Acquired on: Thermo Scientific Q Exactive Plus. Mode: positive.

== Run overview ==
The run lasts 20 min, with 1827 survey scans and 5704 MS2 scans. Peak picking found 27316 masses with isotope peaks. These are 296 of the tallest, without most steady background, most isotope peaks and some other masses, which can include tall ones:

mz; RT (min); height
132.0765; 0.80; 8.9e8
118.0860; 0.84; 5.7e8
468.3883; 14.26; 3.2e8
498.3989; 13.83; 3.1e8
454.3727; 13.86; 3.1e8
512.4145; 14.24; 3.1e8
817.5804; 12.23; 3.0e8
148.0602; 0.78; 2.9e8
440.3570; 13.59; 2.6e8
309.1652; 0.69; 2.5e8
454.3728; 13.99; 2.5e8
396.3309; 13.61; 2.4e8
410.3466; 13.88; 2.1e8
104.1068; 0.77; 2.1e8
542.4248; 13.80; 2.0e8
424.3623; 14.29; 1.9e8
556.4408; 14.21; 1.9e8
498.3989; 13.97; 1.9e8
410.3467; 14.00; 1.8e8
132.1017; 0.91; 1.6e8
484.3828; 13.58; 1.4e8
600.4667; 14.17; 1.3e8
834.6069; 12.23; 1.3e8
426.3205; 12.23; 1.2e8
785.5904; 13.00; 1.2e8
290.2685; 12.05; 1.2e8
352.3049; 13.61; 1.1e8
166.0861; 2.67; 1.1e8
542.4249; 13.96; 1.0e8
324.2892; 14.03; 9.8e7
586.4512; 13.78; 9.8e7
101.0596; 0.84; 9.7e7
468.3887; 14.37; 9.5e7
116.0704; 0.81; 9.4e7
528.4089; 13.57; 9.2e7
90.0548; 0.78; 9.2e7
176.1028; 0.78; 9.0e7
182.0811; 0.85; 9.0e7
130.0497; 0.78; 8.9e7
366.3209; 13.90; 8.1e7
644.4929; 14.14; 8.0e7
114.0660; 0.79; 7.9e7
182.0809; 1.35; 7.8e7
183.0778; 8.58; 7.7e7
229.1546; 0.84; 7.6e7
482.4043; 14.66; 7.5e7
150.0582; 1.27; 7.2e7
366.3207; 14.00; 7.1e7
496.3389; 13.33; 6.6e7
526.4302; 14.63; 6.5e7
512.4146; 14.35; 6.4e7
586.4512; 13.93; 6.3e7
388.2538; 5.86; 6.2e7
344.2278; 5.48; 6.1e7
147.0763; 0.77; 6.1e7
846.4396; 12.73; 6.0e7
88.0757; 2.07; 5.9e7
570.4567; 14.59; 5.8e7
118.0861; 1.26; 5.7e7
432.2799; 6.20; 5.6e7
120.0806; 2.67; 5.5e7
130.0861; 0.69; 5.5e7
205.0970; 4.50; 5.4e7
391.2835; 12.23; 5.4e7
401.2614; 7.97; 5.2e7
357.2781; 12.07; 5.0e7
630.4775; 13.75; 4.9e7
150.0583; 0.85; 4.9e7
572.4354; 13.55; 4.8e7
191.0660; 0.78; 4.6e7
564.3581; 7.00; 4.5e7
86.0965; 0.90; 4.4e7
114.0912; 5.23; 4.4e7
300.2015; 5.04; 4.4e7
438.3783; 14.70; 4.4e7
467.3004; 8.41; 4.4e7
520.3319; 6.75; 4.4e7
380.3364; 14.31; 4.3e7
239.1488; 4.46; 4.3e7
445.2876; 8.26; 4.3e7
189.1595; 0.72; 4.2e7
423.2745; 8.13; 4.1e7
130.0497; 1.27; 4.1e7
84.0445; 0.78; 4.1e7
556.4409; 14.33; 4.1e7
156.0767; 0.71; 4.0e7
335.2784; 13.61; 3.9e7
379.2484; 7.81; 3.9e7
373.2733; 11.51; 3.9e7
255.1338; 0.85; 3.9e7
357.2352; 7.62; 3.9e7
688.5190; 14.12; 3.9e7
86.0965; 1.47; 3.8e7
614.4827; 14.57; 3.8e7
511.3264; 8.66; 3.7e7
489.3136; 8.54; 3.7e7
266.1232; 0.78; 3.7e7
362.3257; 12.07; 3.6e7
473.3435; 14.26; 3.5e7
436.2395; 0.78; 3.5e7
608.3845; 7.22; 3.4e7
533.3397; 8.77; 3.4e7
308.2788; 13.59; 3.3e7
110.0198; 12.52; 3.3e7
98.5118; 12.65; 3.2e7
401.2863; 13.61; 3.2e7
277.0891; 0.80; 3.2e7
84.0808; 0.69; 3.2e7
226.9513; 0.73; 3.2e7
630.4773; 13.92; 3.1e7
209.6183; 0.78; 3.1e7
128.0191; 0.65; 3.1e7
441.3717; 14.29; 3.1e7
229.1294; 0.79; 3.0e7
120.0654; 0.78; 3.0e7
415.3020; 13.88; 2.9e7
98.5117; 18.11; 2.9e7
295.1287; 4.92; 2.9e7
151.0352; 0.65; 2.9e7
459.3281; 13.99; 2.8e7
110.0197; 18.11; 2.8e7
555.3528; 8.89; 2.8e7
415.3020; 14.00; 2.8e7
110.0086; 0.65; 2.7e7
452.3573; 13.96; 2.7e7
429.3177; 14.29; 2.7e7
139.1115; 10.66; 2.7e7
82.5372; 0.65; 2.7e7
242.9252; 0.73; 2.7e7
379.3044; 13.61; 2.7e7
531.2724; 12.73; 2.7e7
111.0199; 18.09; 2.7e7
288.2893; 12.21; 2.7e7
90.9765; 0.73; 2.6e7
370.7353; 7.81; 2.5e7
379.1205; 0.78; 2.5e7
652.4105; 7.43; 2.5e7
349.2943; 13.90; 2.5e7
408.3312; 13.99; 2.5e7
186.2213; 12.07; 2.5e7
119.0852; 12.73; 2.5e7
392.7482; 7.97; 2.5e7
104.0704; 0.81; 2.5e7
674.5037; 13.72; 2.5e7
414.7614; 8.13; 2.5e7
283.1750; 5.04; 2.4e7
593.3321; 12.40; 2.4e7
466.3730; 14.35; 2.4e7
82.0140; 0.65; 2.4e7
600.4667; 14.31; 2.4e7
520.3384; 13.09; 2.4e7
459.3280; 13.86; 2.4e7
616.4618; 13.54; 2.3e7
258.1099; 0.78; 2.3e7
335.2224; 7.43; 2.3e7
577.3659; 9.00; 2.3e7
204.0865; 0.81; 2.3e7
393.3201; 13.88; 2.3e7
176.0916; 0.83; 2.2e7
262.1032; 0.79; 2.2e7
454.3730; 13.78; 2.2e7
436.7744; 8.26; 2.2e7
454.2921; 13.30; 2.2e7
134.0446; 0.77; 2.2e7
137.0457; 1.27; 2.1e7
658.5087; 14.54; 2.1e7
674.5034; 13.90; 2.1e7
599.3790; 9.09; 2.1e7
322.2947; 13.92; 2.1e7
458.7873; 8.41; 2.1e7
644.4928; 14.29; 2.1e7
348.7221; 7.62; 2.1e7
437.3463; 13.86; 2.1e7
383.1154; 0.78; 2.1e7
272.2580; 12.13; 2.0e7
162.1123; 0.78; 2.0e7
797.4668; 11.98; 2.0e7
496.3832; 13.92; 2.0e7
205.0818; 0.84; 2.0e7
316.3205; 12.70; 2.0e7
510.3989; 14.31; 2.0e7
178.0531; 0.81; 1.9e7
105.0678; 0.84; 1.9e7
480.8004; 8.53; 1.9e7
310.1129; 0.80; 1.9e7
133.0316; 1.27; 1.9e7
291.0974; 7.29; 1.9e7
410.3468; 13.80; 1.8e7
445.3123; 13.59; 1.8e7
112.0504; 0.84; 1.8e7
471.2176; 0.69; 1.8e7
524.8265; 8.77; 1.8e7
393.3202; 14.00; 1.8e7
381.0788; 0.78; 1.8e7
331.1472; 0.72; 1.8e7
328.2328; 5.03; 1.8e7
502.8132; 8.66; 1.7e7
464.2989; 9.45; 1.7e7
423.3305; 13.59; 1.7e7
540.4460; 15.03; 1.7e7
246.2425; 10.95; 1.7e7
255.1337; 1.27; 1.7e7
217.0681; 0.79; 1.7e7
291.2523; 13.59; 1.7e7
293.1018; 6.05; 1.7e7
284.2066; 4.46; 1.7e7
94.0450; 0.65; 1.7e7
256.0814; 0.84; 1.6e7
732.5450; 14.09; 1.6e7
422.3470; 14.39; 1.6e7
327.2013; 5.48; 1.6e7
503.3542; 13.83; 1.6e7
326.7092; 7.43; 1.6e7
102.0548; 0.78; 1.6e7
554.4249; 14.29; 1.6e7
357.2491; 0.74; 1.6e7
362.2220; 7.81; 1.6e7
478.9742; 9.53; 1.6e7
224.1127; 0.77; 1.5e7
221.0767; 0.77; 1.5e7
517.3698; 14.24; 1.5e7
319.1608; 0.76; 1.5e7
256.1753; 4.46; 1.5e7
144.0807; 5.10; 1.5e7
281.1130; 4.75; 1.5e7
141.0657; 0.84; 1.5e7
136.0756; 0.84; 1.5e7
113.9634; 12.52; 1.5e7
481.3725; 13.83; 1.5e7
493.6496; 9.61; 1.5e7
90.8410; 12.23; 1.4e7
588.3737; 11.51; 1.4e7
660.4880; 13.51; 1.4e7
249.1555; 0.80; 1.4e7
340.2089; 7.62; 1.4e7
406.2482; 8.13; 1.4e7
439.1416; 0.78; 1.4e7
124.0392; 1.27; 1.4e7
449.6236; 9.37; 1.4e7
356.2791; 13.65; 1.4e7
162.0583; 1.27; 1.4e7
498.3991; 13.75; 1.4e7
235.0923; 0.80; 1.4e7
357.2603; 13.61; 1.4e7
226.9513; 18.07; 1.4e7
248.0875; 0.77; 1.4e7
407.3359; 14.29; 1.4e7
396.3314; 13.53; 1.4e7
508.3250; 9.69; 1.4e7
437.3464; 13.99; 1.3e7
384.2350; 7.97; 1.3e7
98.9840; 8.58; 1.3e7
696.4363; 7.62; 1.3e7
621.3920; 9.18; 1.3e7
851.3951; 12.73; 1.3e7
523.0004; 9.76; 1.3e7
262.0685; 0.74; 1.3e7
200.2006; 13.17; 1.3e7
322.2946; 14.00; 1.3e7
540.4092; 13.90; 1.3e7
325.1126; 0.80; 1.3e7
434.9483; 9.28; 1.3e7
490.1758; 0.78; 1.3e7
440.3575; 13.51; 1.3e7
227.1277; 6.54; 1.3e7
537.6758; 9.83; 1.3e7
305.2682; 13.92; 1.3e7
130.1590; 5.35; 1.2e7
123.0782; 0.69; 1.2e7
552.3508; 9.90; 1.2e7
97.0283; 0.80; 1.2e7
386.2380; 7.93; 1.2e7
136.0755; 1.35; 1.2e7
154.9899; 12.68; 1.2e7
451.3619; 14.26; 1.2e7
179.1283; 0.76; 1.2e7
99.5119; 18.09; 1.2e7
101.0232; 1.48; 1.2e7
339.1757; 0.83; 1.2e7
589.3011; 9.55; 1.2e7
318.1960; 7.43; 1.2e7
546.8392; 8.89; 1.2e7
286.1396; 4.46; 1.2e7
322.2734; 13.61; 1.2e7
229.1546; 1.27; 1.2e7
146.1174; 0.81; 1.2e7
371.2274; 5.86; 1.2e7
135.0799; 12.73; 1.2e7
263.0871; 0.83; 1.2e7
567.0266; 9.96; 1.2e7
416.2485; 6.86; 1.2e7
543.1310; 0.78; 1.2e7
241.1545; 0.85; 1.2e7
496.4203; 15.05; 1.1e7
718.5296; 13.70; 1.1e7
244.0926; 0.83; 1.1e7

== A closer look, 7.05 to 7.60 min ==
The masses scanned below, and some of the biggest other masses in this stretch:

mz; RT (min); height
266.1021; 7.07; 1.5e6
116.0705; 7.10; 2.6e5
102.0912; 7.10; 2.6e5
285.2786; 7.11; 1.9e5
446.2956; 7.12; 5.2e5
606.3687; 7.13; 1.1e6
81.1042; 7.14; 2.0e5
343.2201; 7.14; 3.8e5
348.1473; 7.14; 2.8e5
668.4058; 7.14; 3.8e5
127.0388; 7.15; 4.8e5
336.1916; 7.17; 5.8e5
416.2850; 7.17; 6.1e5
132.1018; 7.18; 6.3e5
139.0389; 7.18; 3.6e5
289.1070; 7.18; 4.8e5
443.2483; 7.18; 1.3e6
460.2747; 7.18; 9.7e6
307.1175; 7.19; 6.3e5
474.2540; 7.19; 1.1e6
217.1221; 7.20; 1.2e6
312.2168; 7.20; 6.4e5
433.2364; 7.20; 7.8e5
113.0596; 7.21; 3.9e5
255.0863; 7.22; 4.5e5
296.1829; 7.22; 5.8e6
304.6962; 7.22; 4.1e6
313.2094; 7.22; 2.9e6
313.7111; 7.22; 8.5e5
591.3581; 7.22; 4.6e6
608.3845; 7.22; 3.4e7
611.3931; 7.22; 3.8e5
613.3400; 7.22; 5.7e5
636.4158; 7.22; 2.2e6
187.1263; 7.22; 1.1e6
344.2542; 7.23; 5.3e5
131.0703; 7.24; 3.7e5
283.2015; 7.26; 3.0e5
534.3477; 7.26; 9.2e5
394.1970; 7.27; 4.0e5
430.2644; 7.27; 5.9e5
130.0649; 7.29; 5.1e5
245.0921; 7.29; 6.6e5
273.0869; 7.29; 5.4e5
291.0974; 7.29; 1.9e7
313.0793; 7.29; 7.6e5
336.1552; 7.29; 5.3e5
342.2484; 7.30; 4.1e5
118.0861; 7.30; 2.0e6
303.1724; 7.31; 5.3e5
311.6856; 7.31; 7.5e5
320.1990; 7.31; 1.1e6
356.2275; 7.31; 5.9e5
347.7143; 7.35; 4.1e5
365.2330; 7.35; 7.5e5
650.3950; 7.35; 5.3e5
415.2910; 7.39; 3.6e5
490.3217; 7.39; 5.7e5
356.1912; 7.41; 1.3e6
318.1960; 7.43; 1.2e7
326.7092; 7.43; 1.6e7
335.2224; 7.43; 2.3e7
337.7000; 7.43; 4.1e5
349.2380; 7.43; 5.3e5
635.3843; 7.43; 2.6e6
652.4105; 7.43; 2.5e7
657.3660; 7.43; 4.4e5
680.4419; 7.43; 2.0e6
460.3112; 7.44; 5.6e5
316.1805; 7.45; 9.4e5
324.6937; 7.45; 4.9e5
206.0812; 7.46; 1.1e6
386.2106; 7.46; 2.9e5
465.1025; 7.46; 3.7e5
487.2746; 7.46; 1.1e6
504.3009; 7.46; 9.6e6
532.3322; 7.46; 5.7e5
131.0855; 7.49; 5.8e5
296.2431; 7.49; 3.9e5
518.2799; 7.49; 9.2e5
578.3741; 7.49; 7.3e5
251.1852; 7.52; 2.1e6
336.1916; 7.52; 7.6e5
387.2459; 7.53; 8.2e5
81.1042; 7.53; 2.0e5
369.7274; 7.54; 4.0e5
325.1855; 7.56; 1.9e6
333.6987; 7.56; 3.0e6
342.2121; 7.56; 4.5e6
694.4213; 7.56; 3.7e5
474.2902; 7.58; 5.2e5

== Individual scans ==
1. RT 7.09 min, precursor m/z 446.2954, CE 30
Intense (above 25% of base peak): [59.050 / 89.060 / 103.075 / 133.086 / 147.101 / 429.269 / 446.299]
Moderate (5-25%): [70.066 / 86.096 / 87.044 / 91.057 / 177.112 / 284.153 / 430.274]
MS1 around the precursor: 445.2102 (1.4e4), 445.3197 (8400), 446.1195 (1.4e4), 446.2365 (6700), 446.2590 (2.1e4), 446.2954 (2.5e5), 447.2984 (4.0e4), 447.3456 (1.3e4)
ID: [M+NH4]+ of C19H40O10, probably nonaethylene glycol monomethyl ether, COCCOCCOCCOCCOCCOCCOCCOCCOCCO. Confidence 0.73. Class: Organooxygen compounds.
Annotated peaks: 446.299 C19H44NO10+ precursor; 429.269 C19H41O10+ (loss of NH3); 177.112 C8H17O4+; 147.101 C7H15O3+; 103.075 C5H11O2+; 89.060 C4H9O2+; 87.044 C4H7O2+; 59.050 C3H7O+
Structure candidates for C19H40O10 [M+NH4]+, most likely first: nonaethylene glycol monomethyl ether, COCCOCCOCCOCCOCCOCCOCCOCCOCCO, p=0.73; none of these, p=0.27

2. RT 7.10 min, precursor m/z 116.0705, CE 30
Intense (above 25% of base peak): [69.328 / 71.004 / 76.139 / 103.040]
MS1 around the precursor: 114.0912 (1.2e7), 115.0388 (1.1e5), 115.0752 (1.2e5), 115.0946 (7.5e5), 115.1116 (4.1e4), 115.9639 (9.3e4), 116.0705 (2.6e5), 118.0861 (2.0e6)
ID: Ion formula probably C5H10NO2+. A better scan would help confirm this. Some main peaks are unassigned, so the spectrum may be mixed.

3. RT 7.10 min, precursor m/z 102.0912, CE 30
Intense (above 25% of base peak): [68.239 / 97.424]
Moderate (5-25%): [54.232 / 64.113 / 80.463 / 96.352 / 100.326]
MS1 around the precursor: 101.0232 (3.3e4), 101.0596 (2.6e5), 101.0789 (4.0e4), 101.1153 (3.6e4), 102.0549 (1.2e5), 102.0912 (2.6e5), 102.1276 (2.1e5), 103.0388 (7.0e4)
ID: Ion formula probably C5H12NO+. This ion alone may not settle the call. Some main peaks are unassigned, so the spectrum may be mixed. The spectrum may be mixed.

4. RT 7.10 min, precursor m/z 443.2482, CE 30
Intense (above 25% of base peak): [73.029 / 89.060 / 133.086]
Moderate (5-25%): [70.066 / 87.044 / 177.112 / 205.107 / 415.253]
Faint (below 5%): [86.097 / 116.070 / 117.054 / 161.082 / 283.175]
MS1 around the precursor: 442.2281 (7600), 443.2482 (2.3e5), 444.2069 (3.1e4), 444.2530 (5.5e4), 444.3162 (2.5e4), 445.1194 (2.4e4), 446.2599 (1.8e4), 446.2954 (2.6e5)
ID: C19H39O11+; most likely C19H38O11 as [M+H]+. No structure assigned. Confidence 0.76.
Annotated peaks: 415.253 C18H39O10+ (loss of CO); 205.107 C9H17O5+; 177.112 C8H17O4+; 89.060 C4H9O2+; 87.044 C4H7O2+; 73.029 C3H5O2+
Structure candidates for C19H38O11 [M+H]+, most likely first: O=COCCOCCOCCOCCOCCOCCOCCOCCOCCO (in silico), p=0.17; O=C(O)CCOCCOCCOCCOCCOCCOCCOCCOCCO, p=0.05; none of these, p=0.78

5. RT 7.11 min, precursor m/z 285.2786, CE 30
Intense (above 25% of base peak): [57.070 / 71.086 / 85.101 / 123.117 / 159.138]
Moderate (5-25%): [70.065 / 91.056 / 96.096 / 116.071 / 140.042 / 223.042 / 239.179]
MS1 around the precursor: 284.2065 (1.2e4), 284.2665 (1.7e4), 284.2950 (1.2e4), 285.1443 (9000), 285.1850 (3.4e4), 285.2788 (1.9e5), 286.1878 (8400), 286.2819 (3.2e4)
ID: Low-mass fragments fit 159.138 C9H19O2+, 85.101 C6H13+, 71.086 C5H11+, 70.065 C4H8N+.

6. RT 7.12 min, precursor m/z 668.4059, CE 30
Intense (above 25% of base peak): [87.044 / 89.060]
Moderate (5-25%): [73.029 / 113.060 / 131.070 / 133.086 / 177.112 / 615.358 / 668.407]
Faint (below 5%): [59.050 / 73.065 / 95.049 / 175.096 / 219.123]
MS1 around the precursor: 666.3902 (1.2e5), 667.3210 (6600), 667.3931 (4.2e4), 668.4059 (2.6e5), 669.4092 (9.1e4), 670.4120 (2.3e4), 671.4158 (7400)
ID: Low-mass fragments fit 131.070 C6H11O3+, 113.060 C6H9O2+, 89.060 C4H9O2+, 87.044 C4H7O2+, 73.029 C3H5O2+.

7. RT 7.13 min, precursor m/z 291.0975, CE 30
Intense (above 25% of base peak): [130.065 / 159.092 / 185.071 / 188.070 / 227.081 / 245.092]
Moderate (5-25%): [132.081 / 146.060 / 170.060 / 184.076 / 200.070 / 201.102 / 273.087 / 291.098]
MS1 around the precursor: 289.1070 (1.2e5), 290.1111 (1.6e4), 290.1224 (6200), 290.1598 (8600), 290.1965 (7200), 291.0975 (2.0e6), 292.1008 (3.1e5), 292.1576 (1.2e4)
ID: [M+H]+ of C14H14N2O5; best candidate, uncertain: Malonyltryptophan, O=C(O)CC(=O)NC(Cc1c[nH]c2ccccc12)C(=O)O. Confidence 0.68. Class: Carboxylic acids and derivatives.
Annotated peaks: 291.098 C14H15N2O5+ precursor; 273.087 C14H13N2O4+ (loss of H2O); 245.092 C13H13N2O3+ (loss of CH2O2); 227.081 C13H11N2O2+ (loss of CH2O2 + H2O); 201.102 C12H13N2O+ (loss of C2H2O4); 200.070 C12H10NO2+ (loss of C2H5NO3); 188.070 C11H10NO2+; 185.071 C11H9N2O+; 184.076 C12H10NO+; 170.060 C11H8NO+; 159.092 C10H11N2+; 146.060 C9H8NO+; 132.081 C9H10N+; 130.065 C9H8N+
Structure candidates for C14H14N2O5 [M+H]+, most likely first: Malonyltryptophan, O=C(O)CC(=O)NC(Cc1c[nH]c2ccccc12)C(=O)O, p=0.68; none of these, p=0.32

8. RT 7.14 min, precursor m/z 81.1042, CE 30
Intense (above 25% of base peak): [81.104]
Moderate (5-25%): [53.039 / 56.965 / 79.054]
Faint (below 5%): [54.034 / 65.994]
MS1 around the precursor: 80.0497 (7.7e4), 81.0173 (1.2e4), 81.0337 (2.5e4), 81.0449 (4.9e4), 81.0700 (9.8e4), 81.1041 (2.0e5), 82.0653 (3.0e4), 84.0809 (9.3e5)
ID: No annotation.

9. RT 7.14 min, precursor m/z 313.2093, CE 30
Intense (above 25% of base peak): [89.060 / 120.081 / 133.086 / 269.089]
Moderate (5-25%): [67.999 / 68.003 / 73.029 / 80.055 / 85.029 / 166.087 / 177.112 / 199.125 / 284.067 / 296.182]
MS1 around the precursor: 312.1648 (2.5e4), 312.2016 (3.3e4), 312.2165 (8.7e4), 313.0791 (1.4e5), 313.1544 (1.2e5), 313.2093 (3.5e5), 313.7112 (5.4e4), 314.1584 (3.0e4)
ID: Low-mass fragments fit 89.060 C4H9O2+, 85.029 C4H5O2+, 73.029 C3H5O2+. Candidate ion formulas, none certain: C14H30N2NaO4+ 0.29. The spectrum may be mixed.

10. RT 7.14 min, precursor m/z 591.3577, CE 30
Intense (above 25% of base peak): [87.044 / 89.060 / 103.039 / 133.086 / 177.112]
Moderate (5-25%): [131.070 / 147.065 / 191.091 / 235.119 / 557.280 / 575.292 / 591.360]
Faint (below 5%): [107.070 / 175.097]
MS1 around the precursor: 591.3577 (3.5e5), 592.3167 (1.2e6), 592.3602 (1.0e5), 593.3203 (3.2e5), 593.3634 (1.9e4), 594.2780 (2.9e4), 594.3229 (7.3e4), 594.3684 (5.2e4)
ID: Composition C26H55O14+; not identified further. Confidence 0.99. Class: Organooxygen compounds.
Annotated peaks: 591.360 C26H55O14+ precursor; 191.091 C8H15O5+; 177.112 C8H17O4+; 175.097 C8H15O4+; 147.065 C6H11O4+; 131.070 C6H11O3+; 103.039 C4H7O3+; 89.060 C4H9O2+; 87.044 C4H7O2+

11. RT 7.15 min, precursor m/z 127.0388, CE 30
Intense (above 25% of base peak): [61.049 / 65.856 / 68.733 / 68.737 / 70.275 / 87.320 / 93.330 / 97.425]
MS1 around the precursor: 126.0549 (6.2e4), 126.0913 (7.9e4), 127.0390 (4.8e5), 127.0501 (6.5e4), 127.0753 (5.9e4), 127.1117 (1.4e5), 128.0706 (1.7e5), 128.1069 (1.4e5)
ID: Composition C6H7O3+; not identified further. This ion alone may not settle the call. Some main peaks are unassigned, so the spectrum may be mixed.

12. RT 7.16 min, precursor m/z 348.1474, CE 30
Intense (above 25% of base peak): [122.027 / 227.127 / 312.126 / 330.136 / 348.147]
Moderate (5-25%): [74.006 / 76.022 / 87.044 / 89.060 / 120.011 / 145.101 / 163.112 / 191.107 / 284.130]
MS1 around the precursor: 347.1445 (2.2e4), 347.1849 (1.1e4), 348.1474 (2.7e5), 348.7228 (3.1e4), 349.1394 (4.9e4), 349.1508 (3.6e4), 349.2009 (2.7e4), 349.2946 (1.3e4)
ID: C15H26NO6S+; most likely C15H25NO6S as [M+H]+. No structure assigned. Confidence 0.84.
Annotated peaks: 348.147 C15H26NO6S+ precursor; 330.136 C15H24NO5S+ (loss of H2O); 312.126 C15H22NO4S+ (loss of 2 H2O); 227.127 C12H19O4+; 191.107 C12H15O2+; 163.112 C11H15O+; 145.101 C11H13+; 122.027 C3H8NO2S+; 120.011 C3H6NO2S+; 89.060 C4H9O2+; 87.044 C4H7O2+; 76.022 C2H6NS+; 74.006 C2H4NS+
Structure candidates for C15H25NO6S [M+H]+, most likely first: NC(CSC(C=CCCCCCCC(=O)O)CC(=O)O)C(=O)O (in silico), p=0.06; NC(CSC1CC(=O)OC1CCCCCCCC(=O)O)C(=O)O (in silico), p=0.04; none of these, p=0.90

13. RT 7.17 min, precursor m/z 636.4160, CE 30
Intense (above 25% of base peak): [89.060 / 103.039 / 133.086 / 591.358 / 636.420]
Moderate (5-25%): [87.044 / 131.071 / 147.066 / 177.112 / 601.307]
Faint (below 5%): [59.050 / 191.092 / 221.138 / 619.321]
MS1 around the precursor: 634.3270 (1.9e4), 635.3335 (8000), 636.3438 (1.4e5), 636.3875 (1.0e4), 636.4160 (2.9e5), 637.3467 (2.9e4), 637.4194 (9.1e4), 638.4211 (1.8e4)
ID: C28H62NO14+; most likely C28H58O14 as [M+NH4]+. No structure assigned. Confidence 0.89. Class: Organooxygen compounds.
Annotated peaks: 636.420 C28H62NO14+ precursor; 591.358 C26H55O14+ (loss of C2H7N); 191.092 C8H15O5+; 177.112 C8H17O4+; 147.066 C6H11O4+; 131.071 C6H11O3+; 103.039 C4H7O3+; 89.060 C4H9O2+; 87.044 C4H7O2+
Structure candidates for C28H58O14 [M+NH4]+, most likely first: CCOCCOCCOCCOCCOCCOCCOCCOCCOCCOCCOCCOCCOCCO, p=0.19; OCCOCCOCCOCCOCCOCCOCCCCOCCOCCOCCOCCOCCOCCO (in silico), p=0.13; none of these, p=0.68

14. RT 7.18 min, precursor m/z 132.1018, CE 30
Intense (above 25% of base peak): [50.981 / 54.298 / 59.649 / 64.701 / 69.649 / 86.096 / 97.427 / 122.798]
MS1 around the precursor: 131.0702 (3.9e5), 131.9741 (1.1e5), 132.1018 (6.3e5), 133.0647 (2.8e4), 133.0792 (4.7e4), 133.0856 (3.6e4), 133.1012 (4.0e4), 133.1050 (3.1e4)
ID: Composition C6H14NO2+; not identified further. A better scan would help confirm this. Some main peaks are unassigned, so the spectrum may be mixed.

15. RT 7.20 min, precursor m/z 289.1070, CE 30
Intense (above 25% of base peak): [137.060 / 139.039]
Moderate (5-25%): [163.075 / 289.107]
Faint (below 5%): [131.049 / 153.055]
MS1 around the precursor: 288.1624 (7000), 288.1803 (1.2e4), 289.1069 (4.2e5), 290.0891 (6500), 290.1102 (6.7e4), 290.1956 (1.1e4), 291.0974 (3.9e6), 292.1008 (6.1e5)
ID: Composition C16H17O5+; not identified further. Confidence 0.99.
Annotated peaks: 289.107 C16H17O5+ precursor; 163.075 C10H11O2+; 139.039 C7H7O3+; 137.060 C8H9O2+

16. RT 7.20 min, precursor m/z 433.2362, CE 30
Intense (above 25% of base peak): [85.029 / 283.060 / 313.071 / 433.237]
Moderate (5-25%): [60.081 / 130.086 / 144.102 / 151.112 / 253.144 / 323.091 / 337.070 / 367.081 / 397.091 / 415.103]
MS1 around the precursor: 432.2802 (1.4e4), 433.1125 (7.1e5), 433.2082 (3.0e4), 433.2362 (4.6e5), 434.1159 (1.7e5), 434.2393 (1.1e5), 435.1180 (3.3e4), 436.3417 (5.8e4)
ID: Composition C20H37N2O6S+; not identified further. A better scan would help confirm this. The spectrum may be mixed.

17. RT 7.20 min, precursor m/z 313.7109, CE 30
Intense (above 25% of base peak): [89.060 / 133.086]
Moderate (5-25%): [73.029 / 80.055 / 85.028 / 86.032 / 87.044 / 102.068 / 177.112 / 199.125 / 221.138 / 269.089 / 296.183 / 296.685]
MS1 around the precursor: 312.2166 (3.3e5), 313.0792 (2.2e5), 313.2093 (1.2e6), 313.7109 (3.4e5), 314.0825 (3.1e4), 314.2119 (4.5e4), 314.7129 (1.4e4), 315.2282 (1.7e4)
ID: Low-mass fragments fit 89.060 C4H9O2+, 87.044 C4H7O2+, 85.028 C4H5O2+, 73.029 C3H5O2+. The spectrum may be mixed.

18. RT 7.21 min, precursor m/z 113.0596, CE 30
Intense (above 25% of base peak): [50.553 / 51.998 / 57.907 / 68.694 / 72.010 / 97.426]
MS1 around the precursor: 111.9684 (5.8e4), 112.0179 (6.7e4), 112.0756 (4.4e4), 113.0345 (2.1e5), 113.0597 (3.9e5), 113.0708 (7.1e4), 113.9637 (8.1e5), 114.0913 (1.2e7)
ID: Ion formula probably C6H9O2+. Some main peaks are unassigned, so the spectrum may be mixed. The spectrum may be mixed.

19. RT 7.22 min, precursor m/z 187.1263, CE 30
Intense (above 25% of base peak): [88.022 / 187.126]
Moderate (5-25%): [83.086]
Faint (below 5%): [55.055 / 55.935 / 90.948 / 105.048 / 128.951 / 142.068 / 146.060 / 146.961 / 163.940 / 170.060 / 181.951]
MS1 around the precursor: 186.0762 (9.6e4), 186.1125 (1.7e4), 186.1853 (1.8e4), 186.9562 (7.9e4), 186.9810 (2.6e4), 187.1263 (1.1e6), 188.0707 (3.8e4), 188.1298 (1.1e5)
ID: Tentatively 3-cyclohexyl-1,1-dimethylthiourea, CN(C)C(=S)NC1CCCCC1 or a related isomer (C9H18N2S, [M+H]+). Confidence 0.52.
Annotated peaks: 187.126 C9H19N2S+ precursor; 88.022 C3H6NS+ (loss of C6H13N); 83.086 C6H11+; 55.055 C4H7+
Structure candidates for C9H18N2S [M+H]+, most likely first: 3-cyclohexyl-1,1-dimethylthiourea, CN(C)C(=S)NC1CCCCC1, p=0.47; none of these, p=0.53

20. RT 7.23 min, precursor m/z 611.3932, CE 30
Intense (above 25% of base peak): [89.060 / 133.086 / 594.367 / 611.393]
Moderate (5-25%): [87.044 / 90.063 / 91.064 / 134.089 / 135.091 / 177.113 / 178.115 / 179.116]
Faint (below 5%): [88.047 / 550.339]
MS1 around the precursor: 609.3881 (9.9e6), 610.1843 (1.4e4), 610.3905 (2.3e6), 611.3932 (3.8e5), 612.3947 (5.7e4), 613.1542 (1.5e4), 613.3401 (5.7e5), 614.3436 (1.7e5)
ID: Precursor loses NH3 to 594.367. Low-mass fragments fit 89.060 C4H9O2+, 87.044 C4H7O2+.

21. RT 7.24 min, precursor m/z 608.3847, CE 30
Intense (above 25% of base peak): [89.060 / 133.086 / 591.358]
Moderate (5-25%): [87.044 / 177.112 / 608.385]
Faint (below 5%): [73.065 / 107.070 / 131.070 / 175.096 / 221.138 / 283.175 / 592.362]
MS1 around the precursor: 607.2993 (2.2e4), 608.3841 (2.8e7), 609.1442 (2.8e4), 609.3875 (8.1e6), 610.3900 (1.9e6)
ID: Elutes with scan 10, and the two masses fit one molecule, C26H54O14, as [M+H]+ there and [M+NH4]+ here. [M+NH4]+, C26H54O14, OCCOCCOCCOCCOCCOCCOCCOCCOCCOCCOCCOCCOCCO, HO-PEG13-OH [level 2] Stereochemistry is not determined.
Annotated peaks: 608.385 C26H58NO14+ precursor; 221.138 C10H21O5+; 177.112 C8H17O4+; 89.060 C4H9O2+; 87.044 C4H7O2+; 73.065 C4H9O+

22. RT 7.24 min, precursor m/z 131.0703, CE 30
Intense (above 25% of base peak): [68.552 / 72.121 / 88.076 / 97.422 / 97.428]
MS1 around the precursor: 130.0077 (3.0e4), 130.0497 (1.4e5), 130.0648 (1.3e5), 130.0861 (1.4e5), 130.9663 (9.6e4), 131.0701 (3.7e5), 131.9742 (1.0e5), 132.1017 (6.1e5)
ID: Ion formula probably C6H11O3+. A better scan would help confirm this. Some main peaks are unassigned, so the spectrum may be mixed.

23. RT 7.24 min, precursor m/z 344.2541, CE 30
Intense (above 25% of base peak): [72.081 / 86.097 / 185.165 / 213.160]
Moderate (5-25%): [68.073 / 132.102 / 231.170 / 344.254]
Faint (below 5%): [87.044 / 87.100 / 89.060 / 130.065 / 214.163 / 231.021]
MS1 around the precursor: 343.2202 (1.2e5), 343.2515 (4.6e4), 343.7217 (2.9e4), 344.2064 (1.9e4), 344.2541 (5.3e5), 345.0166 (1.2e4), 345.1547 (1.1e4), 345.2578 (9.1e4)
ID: C17H34N3O4+; most likely C17H33N3O4 as [M+H]+. No structure assigned. Confidence 0.98. Class: Polypeptides.
Annotated peaks: 344.254 C17H34N3O4+ precursor; 231.170 C11H23N2O3+; 213.160 C11H21N2O2+; 185.165 C10H21N2O+; 132.102 C6H14NO2+; 86.097 C5H12N+; 72.081 C4H10N+
Structure candidates for C17H33N3O4 [M+H]+, most likely first: Val-Ile-Ile, CCC(C)C(NC(=O)C(NC(=O)C(N)C(C)C)C(C)CC)C(=O)O, p=0.06; Val-Ile-Leu, CCC(C)C(NC(=O)C(N)C(C)C)C(=O)NC(CC(C)C)C(=O)O, p=0.04; Val-Leu-Ile, CCC(C)C(NC(=O)C(CC(C)C)NC(=O)C(N)C(C)C)C(=O)O, p=0.03; none of these, p=0.87

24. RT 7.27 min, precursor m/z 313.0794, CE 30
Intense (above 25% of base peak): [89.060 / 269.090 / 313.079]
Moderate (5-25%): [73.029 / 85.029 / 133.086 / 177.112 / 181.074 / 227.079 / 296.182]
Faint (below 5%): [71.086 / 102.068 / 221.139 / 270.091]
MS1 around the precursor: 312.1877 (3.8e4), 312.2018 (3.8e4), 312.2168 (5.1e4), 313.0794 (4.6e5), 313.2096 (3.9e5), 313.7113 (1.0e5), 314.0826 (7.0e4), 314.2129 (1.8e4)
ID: Appears at about the same time as scan 7, and the two masses fit one molecule, C14H14N2O5, as [M+H]+ there and [M+Na]+ here. So this ion is probably C14H14N2NaO5+.
Annotated peaks: 313.079 C14H14N2NaO5+ precursor; 269.090 C13H14N2NaO3+ (loss of CO2); 227.079 C11H12N2NaO2+ (loss of C3H2O3); 181.074 C10H10N2Na+; 89.060 C4H9O2+; 85.029 C4H5O2+; 73.029 C3H5O2+

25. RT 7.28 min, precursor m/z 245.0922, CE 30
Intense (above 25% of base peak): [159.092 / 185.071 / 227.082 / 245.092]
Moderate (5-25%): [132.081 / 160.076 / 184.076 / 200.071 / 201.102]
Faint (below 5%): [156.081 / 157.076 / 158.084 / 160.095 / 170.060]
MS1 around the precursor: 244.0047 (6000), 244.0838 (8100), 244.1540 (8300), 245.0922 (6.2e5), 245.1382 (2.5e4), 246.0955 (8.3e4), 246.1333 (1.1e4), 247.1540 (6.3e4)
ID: Elutes with scan 7, whose fragments include this mass, so it may be a piece broken off in the ion source. From this scan alone: Composition C13H13N2O3+; not identified further. Confidence 1.00.
Annotated peaks: 245.092 C13H13N2O3+ precursor; 227.082 C13H11N2O2+ (loss of H2O); 201.102 C12H13N2O+ (loss of CO2); 200.071 C12H10NO2+ (loss of CH3NO); 185.071 C11H9N2O+ (loss of C2H4O2); 184.076 C12H10NO+ (loss of CH3NO2); 160.076 C10H10NO+ (loss of C3H3NO2); 159.092 C10H11N2+ (loss of C3H2O3); 132.081 C9H10N+

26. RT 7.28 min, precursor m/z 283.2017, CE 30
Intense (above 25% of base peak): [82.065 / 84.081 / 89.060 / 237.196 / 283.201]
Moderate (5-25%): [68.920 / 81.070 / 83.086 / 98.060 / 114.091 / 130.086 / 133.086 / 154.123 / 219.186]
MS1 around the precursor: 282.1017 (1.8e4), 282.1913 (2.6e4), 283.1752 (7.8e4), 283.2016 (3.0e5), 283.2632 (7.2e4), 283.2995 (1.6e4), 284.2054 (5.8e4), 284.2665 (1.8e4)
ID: Composition C15H27N2O3+; not identified further. Confidence 0.94. Class: Carboxylic acids and derivatives. A better scan would help confirm this.
Annotated peaks: 283.201 C15H27N2O3+ precursor; 237.196 C14H25N2O+ (loss of CH2O2); 219.186 C14H23N2+ (loss of CH2O2 + H2O); 154.123 C9H16NO+; 130.086 C6H12NO2+; 114.091 C6H12NO+; 98.060 C5H8NO+; 84.081 C5H10N+; 83.086 C6H11+; 82.065 C5H8N+; 81.070 C6H9+

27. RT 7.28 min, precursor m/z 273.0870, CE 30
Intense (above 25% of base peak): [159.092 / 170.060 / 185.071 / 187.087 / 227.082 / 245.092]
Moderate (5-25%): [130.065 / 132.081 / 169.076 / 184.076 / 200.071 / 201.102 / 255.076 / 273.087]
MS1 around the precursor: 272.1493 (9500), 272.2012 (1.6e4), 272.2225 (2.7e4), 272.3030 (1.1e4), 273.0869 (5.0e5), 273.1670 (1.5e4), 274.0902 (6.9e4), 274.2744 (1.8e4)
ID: Elutes with scan 7, and the two masses fit one molecule, C14H14N2O5, as [M+H]+ there and [M+H-H2O]+ here. The ion is then C14H13N2O4+.
Annotated peaks: 273.087 C14H13N2O4+ precursor; 255.076 C14H11N2O3+ (loss of H2O); 245.092 C13H13N2O3+ (loss of CO); 227.082 C13H11N2O2+ (loss of CH2O2); 201.102 C12H13N2O+ (loss of C2O3); 200.071 C12H10NO2+ (loss of C2H3NO2); 187.087 C11H11N2O+ (loss of C3H2O3); 185.071 C11H9N2O+ (loss of C3H4O3); 184.076 C12H10NO+ (loss of C2H3NO3); 170.060 C11H8NO+; 169.076 C11H9N2+; 159.092 C10H11N2+; 132.081 C9H10N+; 130.065 C9H8N+

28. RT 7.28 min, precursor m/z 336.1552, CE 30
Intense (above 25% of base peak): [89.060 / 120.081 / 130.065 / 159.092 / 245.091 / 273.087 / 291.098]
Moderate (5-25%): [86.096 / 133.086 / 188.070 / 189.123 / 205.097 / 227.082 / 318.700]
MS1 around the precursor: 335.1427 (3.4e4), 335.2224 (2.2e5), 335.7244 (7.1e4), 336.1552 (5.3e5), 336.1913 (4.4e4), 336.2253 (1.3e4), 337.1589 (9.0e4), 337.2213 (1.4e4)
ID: Composition C16H22N3O5+; not identified further. Confidence 0.92.
Annotated peaks: 291.098 C14H15N2O5+ (loss of C2H7N); 273.087 C14H13N2O4+; 245.091 C13H13N2O3+ (loss of C3H9NO2); 227.082 C13H11N2O2+; 205.097 C11H13N2O2+; 189.123 C8H17N2O3+; 188.070 C11H10NO2+; 159.092 C10H11N2+; 130.065 C9H8N+; 120.081 C8H10N+; 89.060 C4H9O2+; 86.096 C5H12N+

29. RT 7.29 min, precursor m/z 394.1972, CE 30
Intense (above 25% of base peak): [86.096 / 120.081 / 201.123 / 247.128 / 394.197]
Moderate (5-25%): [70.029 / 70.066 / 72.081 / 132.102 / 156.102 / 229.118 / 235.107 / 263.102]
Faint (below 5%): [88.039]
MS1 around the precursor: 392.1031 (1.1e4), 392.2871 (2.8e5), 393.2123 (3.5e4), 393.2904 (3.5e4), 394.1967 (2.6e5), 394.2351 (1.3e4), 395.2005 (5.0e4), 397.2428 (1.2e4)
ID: C19H28N3O6+; most likely C19H27N3O6 as [M+H]+. No structure assigned. Confidence 0.97. Class: Polypeptides.
Annotated peaks: 394.197 C19H28N3O6+ precursor; 263.102 C13H15N2O4+; 247.128 C10H19N2O5+; 235.107 C12H15N2O3+; 229.118 C10H17N2O4+; 201.123 C9H17N2O3+; 156.102 C8H14NO2+; 132.102 C6H14NO2+; 120.081 C8H10N+; 88.039 C3H6NO2+; 86.096 C5H12N+; 72.081 C4H10N+; 70.066 C4H8N+; 70.029 C3H4NO+
Structure candidates for C19H27N3O6 [M+H]+, most likely first: Phe-Asp-Ile, CCC(C)C(NC(=O)C(CC(=O)O)NC(=O)C(N)Cc1ccccc1)C(=O)O, p=0.19; Phe-Asp-Leu, CC(C)CC(NC(=O)C(CC(=O)O)NC(=O)C(N)Cc1ccccc1)C(=O)O, p=0.13; none of these, p=0.68

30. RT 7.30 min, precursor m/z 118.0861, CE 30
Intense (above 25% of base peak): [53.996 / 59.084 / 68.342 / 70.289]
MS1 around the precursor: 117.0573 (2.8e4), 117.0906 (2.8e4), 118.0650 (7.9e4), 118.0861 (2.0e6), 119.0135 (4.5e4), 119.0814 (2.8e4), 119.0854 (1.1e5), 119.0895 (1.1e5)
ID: Ion formula probably C5H12NO2+. A better scan would help confirm this. Some main peaks are unassigned, so the spectrum may be mixed.

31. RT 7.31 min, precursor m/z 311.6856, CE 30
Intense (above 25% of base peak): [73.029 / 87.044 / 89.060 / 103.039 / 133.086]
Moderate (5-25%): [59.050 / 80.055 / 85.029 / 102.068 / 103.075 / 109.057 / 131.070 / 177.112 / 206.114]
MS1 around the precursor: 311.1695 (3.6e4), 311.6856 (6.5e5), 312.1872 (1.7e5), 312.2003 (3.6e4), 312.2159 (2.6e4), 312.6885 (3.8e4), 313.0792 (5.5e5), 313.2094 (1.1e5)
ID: Low-mass fragments fit 103.075 C5H11O2+, 103.039 C4H7O3+, 89.060 C4H9O2+, 87.044 C4H7O2+, 85.029 C4H5O2+, 73.029 C3H5O2+, 59.050 C3H7O+.

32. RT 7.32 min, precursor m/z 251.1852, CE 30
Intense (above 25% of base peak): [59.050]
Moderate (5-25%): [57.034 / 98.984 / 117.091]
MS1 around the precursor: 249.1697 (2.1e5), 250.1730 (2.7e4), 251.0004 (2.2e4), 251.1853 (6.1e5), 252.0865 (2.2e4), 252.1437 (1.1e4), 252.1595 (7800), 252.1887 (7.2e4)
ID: [M+H]+ of C12H26O5; best candidate, uncertain: Tetrapropylene glycol, CC(O)COC(C)COC(C)COC(C)CO. Confidence 0.53. Class: Organooxygen compounds.
Annotated peaks: 117.091 C6H13O2+; 59.050 C3H7O+; 57.034 C3H5O+
Structure candidates for C12H26O5 [M+H]+, most likely first: Tetrapropylene glycol, CC(O)COC(C)COC(C)COC(C)CO, p=0.53; CC(O)COCC(C)OC(C)COCC(C)O, p=0.07; 1-[2-[2-(2-hydroxypropoxy)propoxy]propoxy]propan-2-ol, CC(O)COCC(C)OCC(C)OCC(C)O, p=0.06; 3-[3-[3-(3-hydroxypropoxy)propoxy]propoxy]propan-1-ol, OCCCOCCCOCCCOCCCO, p=0.04; none of these, p=0.30

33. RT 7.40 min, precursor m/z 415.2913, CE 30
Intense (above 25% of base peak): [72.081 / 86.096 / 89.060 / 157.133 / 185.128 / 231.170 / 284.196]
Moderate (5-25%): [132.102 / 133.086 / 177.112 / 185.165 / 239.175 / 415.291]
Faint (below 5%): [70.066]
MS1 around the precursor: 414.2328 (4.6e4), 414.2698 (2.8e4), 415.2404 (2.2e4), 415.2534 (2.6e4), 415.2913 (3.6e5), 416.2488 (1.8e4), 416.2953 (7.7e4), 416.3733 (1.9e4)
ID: C20H39N4O5+; most likely C20H38N4O5 as [M+H]+. No structure assigned. Confidence 0.98. Class: Polypeptides.
Annotated peaks: 415.291 C20H39N4O5+ precursor; 284.196 C14H26N3O3+; 239.175 C13H23N2O2+; 231.170 C11H23N2O3+; 185.165 C10H21N2O+; 185.128 C9H17N2O2+; 157.133 C8H17N2O+; 132.102 C6H14NO2+; 86.096 C5H12N+; 72.081 C4H10N+
Structure candidates for C20H38N4O5 [M+H]+, most likely first: CCC(C)C(NC(=O)C(NC(=O)C(NC(=O)C(C)N)C(C)CC)C(C)C)C(=O)O (in silico), p=0.07; CCC(C)C(NC(=O)C(C)N)C(=O)NC(C(=O)NC(CC(C)C)C(=O)O)C(C)C (in silico), p=0.03; none of these, p=0.90

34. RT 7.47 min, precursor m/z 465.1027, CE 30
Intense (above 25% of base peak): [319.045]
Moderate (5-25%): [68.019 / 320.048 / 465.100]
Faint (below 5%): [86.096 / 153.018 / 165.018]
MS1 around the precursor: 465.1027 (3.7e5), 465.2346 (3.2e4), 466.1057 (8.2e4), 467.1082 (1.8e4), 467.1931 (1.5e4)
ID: Composition C21H21O12+; not identified further. Confidence 0.98. Class: Flavonoids.
Annotated peaks: 465.100 C21H21O12+ precursor; 319.045 C15H11O8+

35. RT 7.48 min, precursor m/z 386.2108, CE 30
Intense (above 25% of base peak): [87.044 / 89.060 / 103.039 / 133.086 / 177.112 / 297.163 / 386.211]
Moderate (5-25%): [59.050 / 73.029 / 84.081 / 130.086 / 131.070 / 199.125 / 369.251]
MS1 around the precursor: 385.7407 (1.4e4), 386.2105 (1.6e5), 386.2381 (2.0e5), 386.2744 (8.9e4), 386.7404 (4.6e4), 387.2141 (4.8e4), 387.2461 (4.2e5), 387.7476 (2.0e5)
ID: Low-mass fragments fit 131.070 C6H11O3+, 130.086 C6H12NO2+, 103.039 C4H7O3+, 89.060 C4H9O2+, 87.044 C4H7O2+, 84.081 C5H10N+, 73.029 C3H5O2+, 59.050 C3H7O+. The spectrum may be mixed.

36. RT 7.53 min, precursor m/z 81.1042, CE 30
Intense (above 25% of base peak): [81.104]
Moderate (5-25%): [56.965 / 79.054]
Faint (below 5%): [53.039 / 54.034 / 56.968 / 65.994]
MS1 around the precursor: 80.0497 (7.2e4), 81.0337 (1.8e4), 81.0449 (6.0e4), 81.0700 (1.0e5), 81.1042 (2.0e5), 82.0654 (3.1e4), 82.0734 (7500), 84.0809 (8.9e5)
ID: No confident match or formula.

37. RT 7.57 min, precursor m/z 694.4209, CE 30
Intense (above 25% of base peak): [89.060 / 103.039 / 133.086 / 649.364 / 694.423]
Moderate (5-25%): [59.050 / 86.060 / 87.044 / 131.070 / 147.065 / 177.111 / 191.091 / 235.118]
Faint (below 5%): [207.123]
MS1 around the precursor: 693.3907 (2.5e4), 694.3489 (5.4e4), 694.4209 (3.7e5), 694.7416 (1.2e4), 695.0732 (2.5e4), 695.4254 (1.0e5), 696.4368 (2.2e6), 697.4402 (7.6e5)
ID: C30H64NO16+; most likely C30H60O16 as [M+NH4]+. No structure assigned. Confidence 0.95. Class: Carboxylic acids and derivatives.
Annotated peaks: 694.423 C30H64NO16+ precursor; 649.364 C28H57O16+ (loss of C2H7N); 235.118 C10H19O6+; 207.123 C9H19O5+; 191.091 C8H15O5+; 177.111 C8H17O4+; 147.065 C6H11O4+; 131.070 C6H11O3+; 103.039 C4H7O3+; 89.060 C4H9O2+; 87.044 C4H7O2+; 59.050 C3H7O+
Structure candidates for C30H60O16 [M+NH4]+, most likely first: CCOC(=O)COCCOCCOCCOCCOCCOCCOCCOCCOCCOCCOCCOCCOCCO (in silico), p=0.11; COCCOCCOCCOCCOCCOCCOCCOCCOCCOCCOCCOCCOCCOCC(=O)OC, p=0.04; none of these, p=0.85

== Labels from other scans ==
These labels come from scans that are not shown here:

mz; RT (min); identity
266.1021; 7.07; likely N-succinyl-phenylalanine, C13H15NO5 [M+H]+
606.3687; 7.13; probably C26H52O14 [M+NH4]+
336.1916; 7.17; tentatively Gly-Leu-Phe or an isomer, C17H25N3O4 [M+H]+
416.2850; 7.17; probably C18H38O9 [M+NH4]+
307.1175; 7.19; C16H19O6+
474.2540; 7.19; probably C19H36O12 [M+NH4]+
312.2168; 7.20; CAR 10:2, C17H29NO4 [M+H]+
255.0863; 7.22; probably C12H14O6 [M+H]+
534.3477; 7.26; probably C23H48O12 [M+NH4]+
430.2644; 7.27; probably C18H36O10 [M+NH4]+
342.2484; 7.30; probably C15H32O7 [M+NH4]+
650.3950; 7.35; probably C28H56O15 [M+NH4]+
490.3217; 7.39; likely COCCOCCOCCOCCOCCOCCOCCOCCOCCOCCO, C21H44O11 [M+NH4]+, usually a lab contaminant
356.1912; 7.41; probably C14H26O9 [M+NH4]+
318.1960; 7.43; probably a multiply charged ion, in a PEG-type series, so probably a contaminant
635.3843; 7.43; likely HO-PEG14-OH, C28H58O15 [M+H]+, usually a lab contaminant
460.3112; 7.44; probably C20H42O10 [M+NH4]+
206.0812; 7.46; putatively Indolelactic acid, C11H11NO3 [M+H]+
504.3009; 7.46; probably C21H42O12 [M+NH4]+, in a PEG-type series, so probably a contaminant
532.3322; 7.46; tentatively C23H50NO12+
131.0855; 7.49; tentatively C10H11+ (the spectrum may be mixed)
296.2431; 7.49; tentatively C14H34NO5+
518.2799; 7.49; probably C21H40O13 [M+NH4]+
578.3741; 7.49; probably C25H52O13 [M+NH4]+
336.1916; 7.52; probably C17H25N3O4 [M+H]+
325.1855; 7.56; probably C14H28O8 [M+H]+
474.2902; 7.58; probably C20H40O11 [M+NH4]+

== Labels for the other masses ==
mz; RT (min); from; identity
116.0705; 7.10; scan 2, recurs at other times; tentatively C5H10NO2+ (the spectrum may be mixed) (perhaps background, or a peak's tail)
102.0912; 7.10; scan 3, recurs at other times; tentatively C5H12NO+ (the spectrum may be mixed) (perhaps background, or a peak's tail)
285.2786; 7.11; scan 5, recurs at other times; unassigned (perhaps background, or a peak's tail)
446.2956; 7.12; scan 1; likely nonaethylene glycol monomethyl ether, C19H40O10 [M+NH4]+, usually a lab contaminant
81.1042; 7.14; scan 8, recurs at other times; unassigned (perhaps background, or a peak's tail)
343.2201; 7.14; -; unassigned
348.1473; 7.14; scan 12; probably C15H25NO6S [M+H]+
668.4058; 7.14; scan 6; unassigned
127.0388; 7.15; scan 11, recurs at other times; probably C6H7O3+ (the spectrum may be mixed) (perhaps background, or a peak's tail)
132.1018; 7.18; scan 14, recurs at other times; probably C6H14NO2+ (the spectrum may be mixed) (perhaps background, or a peak's tail)
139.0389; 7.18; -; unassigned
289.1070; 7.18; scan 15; C16H17O5+
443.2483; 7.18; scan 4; probably C19H38O11 [M+H]+
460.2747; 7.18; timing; probably [M+NH4]+ of the molecule that gives 443.2483 (C19H38O11)
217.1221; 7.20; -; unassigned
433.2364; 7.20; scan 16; probably C20H37N2O6S+ (the spectrum may be mixed)
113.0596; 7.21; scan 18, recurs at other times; tentatively C6H9O2+ (the spectrum may be mixed) (perhaps background, or a peak's tail)
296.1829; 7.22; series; likely an ethoxylated polymer, one of a series 44.026 Da apart in neutral mass
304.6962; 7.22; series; likely an ethoxylated polymer, one of a series 44.026 Da apart in neutral mass
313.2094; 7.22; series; likely an ethoxylated polymer, one of a series 44.026 Da apart in neutral mass
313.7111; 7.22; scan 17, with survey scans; probably an isotope peak of 313.2094
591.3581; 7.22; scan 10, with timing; probably [M+H]+ of the molecule that gives 608.3845 (putatively HO-PEG13-OH), usually a lab contaminant
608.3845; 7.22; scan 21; putatively HO-PEG13-OH, C26H54O14 [M+NH4]+, usually a lab contaminant
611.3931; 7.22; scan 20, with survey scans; probably an isotope peak of 608.3845
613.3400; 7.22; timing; probably [M+Na]+ of the molecule that gives 608.3845 (putatively HO-PEG13-OH), usually a lab contaminant
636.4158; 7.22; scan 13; probably C28H58O14 [M+NH4]+, in a PEG-type series, so probably a contaminant
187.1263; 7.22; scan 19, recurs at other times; tentatively 3-cyclohexyl-1,1-dimethylthiourea or an isomer, C9H18N2S [M+H]+ (perhaps background, or a peak's tail)
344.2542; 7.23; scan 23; probably C17H33N3O4 [M+H]+
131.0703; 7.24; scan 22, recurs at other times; tentatively C6H11O3+ (the spectrum may be mixed) (perhaps background, or a peak's tail)
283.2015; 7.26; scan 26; probably C15H27N2O3+
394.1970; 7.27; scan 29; probably C19H27N3O6 [M+H]+
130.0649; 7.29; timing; probably an in-source fragment of the molecule that gives 291.0974 (tentatively Malonyltryptophan)
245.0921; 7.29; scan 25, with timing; C13H13N2O3+, probably an in-source fragment of the molecule that gives 291.0974 (tentatively Malonyltryptophan)
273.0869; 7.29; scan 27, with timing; probably [M+H-H2O]+ of the molecule that gives 291.0974 (tentatively Malonyltryptophan)
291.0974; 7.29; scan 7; tentatively Malonyltryptophan, C14H14N2O5 [M+H]+
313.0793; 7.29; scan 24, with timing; probably [M+Na]+ of the molecule that gives 291.0974 (tentatively Malonyltryptophan)
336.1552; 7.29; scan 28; C16H22N3O5+
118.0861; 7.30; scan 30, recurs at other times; tentatively C5H12NO2+ (the spectrum may be mixed) (perhaps background, or a peak's tail)
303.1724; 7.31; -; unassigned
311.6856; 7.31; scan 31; unassigned
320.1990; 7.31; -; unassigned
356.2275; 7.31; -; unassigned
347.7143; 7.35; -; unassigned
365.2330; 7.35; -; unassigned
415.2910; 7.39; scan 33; probably C20H38N4O5 [M+H]+
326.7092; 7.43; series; likely an ethoxylated polymer, one of a series 44.026 Da apart in neutral mass
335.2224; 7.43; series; likely an ethoxylated polymer, one of a series 44.026 Da apart in neutral mass
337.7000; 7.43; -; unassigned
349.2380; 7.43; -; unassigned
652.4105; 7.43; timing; probably [M+NH4]+ of the molecule that gives 635.3843 (likely HO-PEG14-OH), usually a lab contaminant
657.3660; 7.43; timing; probably [M+Na]+ of the molecule that gives 635.3843 (likely HO-PEG14-OH), usually a lab contaminant
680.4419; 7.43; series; likely an ethoxylated polymer, one of a series 44.026 Da apart in neutral mass
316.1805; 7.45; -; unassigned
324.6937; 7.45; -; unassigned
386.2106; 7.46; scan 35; unassigned
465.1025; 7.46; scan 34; C21H21O12+
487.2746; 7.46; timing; probably [M+H]+ of the molecule that gives 504.3009 (C21H42O12), in a PEG-type series, so probably a contaminant
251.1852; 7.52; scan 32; tentatively Tetrapropylene glycol, C12H26O5 [M+H]+, usually a lab contaminant
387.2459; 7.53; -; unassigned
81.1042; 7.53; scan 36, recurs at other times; unassigned (perhaps background, or a peak's tail)
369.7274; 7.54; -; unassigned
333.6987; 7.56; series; likely an ethoxylated polymer, one of a series 44.026 Da apart in neutral mass
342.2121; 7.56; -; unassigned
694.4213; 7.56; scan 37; probably C30H60O16 [M+NH4]+

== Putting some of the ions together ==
- At 7.18 min, 2 masses probably come from one molecule, C19H38O11: 443.2483 [M+H]+ and 460.2747 [M+NH4]+.
- At 7.22 min, 3 masses probably come from one molecule, putatively HO-PEG13-OH (C26H54O14), usually a lab contaminant: 608.3845 [M+NH4]+, 591.3581 [M+H]+ and 613.3400 [M+Na]+.
- At 7.29 min, 5 masses probably come from one molecule, tentatively Malonyltryptophan (C14H14N2O5): 291.0974 [M+H]+, 313.0793 [M+Na]+, 273.0869 [M+H-H2O]+, 130.0649 fragment and 245.0921 fragment.
- At 7.43 min, 3 masses probably come from one molecule, likely HO-PEG14-OH (C28H58O15), usually a lab contaminant: 635.3843 [M+H]+, 657.3660 [M+Na]+ and 652.4105 [M+NH4]+.
- At 7.46 min, 2 masses probably come from one molecule, C21H42O12, in a PEG-type series, so probably a contaminant: 504.3009 [M+NH4]+ and 487.2746 [M+H]+.